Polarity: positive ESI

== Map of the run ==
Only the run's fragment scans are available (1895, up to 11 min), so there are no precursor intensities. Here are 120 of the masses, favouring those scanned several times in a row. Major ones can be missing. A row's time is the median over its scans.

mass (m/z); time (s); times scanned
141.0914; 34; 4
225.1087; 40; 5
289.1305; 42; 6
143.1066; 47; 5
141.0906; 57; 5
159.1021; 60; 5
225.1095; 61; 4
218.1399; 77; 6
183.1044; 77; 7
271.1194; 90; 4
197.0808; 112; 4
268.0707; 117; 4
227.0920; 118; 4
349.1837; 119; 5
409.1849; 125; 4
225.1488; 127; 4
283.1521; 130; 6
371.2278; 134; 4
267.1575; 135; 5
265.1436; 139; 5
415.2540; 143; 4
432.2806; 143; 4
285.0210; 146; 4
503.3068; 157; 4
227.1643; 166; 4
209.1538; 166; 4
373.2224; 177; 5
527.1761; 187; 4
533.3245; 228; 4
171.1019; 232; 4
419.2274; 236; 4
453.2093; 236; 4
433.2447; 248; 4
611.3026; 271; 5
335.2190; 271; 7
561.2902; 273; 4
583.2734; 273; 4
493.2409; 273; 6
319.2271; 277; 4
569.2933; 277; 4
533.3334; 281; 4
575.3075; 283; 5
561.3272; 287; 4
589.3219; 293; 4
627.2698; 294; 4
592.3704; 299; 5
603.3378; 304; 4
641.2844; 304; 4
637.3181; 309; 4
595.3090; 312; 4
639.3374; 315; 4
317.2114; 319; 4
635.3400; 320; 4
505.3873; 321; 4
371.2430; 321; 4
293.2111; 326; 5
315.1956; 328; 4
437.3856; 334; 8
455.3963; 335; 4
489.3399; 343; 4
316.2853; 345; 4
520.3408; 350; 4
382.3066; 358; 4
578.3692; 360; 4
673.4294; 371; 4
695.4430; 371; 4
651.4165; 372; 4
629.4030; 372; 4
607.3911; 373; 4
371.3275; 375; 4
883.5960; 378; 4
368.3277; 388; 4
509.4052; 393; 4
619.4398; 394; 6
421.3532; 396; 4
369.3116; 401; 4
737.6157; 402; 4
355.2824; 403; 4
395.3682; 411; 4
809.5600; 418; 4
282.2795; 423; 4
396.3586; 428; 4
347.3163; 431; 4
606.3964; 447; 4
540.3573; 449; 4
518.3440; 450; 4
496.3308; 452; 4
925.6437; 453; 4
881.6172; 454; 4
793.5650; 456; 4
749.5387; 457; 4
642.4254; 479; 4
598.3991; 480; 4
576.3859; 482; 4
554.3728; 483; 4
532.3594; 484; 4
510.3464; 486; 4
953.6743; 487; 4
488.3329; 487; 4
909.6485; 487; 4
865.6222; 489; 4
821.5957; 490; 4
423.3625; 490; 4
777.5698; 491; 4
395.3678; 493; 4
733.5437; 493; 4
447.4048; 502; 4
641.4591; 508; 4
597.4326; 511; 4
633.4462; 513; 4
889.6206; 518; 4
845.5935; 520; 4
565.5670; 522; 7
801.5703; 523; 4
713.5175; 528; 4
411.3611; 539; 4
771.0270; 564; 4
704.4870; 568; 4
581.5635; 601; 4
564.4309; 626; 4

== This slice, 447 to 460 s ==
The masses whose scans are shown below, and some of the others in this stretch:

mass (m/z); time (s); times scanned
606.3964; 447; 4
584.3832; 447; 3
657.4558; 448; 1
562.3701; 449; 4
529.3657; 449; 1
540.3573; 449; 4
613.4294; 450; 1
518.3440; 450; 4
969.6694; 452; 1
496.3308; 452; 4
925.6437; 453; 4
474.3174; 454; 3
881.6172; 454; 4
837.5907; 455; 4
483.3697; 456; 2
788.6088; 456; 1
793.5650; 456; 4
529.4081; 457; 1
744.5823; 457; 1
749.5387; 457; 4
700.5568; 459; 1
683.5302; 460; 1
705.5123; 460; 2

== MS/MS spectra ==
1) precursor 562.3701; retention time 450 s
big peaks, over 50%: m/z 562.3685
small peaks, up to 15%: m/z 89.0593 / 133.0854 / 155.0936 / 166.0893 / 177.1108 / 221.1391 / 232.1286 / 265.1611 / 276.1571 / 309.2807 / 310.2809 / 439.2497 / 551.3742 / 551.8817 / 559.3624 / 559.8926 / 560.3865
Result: Low-mass fragments fit 89.0593 C4H9O2+. Formula: undetermined. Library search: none.

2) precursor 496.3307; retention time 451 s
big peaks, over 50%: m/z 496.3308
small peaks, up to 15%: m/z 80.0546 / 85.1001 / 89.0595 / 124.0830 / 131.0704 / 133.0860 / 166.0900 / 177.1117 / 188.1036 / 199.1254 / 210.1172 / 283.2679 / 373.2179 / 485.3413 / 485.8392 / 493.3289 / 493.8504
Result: Low-mass fragments fit 131.0704 C6H11O3+, 89.0595 C4H9O2+. Formula: undetermined. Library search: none.

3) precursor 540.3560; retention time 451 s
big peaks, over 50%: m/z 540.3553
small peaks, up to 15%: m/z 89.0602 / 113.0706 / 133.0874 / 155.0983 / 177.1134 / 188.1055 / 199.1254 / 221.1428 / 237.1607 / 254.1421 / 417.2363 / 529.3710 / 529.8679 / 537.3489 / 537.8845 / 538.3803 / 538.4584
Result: Low-mass fragments fit 113.0706 C5H9N2O+, 89.0602 C4H9O2+. Formula: undetermined. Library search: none.

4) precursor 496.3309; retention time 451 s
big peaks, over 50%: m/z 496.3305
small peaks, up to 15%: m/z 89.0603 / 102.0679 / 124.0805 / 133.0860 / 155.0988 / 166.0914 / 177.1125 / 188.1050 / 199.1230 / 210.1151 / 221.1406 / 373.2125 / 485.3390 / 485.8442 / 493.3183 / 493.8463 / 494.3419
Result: Low-mass fragments fit 89.0603 C4H9O2+. Formula: undetermined. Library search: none.

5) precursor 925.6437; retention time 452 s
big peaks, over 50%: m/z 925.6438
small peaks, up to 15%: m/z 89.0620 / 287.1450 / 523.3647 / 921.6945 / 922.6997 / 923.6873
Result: Ion formula probably C46H94NaO16+. This ion alone may not settle the call.

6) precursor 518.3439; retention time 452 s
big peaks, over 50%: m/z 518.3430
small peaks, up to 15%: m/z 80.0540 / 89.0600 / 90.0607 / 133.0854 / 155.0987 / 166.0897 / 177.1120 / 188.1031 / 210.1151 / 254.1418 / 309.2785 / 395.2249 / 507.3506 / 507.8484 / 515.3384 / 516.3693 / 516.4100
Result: Low-mass fragments fit 89.0600 C4H9O2+. Formula: undetermined. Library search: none.

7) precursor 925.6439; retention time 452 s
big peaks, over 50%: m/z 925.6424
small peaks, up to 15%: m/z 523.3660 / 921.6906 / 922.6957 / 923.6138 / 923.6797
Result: Ion formula probably C46H94NaO16+. This ion alone may not settle the call.

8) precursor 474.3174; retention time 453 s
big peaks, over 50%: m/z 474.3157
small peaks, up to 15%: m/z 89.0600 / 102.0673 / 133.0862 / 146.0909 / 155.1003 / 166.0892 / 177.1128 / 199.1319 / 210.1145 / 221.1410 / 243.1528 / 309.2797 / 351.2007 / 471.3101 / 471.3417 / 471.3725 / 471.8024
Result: Low-mass fragments fit 89.0600 C4H9O2+. Formula: undetermined. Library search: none.

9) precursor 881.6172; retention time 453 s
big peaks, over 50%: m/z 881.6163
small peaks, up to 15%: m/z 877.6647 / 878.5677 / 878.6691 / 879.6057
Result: Ion formula probably C44H90NaO15+. This ion alone may not settle the call.

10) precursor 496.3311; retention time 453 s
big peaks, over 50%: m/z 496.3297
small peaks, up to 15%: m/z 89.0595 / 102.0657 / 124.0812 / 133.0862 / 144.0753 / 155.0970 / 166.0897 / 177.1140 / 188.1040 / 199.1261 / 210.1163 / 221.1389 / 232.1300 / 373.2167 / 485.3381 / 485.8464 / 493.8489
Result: Low-mass fragments fit 102.0657 C3H8N3O+, 89.0595 C4H9O2+. Formula: undetermined. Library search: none.

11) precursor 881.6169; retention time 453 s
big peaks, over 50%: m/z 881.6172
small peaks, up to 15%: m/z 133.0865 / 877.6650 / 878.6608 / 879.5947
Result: Ion formula probably C44H90NaO15+. This ion alone may not settle the call.

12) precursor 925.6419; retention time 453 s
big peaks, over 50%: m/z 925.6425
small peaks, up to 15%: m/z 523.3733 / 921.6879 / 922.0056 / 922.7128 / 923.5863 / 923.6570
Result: Ion formula probably C46H94NaO16+. This ion alone may not settle the call.

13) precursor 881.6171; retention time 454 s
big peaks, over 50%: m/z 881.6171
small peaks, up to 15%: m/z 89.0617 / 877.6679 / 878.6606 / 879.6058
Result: Ion formula probably C44H90NaO15+. This ion alone may not settle the call.

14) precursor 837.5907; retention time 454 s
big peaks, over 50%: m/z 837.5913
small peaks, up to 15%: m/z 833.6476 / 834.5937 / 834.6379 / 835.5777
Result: Ion formula probably C42H86NaO14+. This ion alone may not settle the call.

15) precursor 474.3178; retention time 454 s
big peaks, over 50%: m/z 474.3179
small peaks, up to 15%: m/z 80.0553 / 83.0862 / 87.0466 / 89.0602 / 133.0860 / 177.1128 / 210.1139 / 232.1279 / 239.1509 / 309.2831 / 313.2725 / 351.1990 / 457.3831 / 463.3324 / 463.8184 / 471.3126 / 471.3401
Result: Low-mass fragments fit 89.0602 C4H9O2+, 83.0862 C6H11+. Formula: undetermined. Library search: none.

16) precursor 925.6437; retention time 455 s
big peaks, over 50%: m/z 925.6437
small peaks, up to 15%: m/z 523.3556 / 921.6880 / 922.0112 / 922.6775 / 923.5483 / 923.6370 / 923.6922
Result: Ion formula probably C46H94NaO16+. This ion alone may not settle the call.

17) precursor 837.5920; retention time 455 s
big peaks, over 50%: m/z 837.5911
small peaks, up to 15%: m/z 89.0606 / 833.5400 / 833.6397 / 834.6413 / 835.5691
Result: Ion formula probably C42H86NaO14+. This ion alone may not settle the call.

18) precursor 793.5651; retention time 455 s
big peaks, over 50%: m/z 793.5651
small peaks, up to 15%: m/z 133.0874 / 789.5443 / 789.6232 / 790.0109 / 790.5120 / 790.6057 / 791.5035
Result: Ion formula probably C40H82NaO13+. This ion alone may not settle the call.

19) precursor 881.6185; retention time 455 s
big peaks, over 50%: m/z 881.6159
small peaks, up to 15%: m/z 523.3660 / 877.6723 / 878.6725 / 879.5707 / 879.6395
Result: Ion formula probably C44H90NaO15+. This ion alone may not settle the call.

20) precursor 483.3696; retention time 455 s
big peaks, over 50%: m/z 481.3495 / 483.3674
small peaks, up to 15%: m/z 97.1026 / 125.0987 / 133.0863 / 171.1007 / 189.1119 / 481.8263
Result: Ion formula probably C28H51O6+. This scan alone may not settle the call.

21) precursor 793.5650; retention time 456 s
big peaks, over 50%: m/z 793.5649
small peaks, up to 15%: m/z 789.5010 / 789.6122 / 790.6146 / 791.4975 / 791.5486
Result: Ion formula probably C40H82NaO13+. This ion alone may not settle the call.

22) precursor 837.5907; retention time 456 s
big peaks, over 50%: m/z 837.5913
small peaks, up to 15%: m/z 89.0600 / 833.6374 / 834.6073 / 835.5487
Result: Ion formula probably C42H86NaO14+. This ion alone may not settle the call.

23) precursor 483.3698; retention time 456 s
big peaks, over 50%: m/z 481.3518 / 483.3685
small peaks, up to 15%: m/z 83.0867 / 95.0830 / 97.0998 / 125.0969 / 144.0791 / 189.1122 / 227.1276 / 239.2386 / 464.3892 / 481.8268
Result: Ion formula probably C28H51O6+. This scan alone may not settle the call.

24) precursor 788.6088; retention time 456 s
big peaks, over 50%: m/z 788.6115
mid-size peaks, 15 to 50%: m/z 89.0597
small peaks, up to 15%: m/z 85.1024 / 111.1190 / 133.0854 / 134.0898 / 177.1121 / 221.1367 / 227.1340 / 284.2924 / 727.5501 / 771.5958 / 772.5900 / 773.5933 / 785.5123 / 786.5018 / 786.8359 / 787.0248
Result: C40H86NO13+; most likely C40H82O13 as [M+NH4]+. No structure assigned.

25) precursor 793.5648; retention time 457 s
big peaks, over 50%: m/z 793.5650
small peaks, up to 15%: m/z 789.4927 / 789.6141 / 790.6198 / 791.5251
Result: Elutes with scan 24, and together they fit one molecule, C40H82O13, as [M+NH4]+ there and [M+Na]+ here. So this ion is probably C40H82NaO13+.

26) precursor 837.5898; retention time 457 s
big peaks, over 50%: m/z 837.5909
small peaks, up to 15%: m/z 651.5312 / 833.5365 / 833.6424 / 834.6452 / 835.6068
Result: Ion formula probably C42H86NaO14+. This ion alone may not settle the call.

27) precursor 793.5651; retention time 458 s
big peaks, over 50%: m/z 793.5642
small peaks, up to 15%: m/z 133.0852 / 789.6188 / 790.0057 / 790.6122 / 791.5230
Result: Appears at about the same time as scan 24, and together they fit one molecule, C40H82O13, as [M+NH4]+ there and [M+Na]+ here. That would make the ion C40H82NaO13+.

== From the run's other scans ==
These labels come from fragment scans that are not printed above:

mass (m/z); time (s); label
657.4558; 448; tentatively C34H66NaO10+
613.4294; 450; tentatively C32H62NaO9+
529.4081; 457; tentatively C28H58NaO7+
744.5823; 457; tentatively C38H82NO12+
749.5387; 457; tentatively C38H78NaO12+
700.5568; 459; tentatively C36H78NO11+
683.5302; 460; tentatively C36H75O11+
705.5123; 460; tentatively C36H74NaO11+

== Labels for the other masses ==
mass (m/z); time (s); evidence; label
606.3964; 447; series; likely an ethoxylated polymer, one of a series with steps of C2H4O
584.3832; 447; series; likely an ethoxylated polymer, one of a series with steps of C2H4O
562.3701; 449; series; likely an ethoxylated polymer, one of a series with steps of C2H4O
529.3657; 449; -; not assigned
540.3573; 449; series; likely an ethoxylated polymer, one of a series with steps of C2H4O
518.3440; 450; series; likely an ethoxylated polymer, one of a series with steps of C2H4O
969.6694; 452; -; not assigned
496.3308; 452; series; likely an ethoxylated polymer, one of a series with steps of C2H4O
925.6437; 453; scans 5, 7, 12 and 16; tentatively C46H94NaO16+
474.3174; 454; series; likely an ethoxylated polymer, one of a series with steps of C2H4O
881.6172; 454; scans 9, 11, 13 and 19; tentatively C44H90NaO15+
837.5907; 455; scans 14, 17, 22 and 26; tentatively C42H86NaO14+
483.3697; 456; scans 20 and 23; tentatively C28H51O6+
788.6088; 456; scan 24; probably C40H82O13 [M+NH4]+
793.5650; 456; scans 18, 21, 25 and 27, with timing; probably [M+Na]+ of the molecule that gives 788.6088 (C40H82O13)

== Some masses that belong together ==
- At 456 s, 2 masses probably come from one molecule, C40H82O13: 788.6088 [M+NH4]+ and 793.5650 [M+Na]+.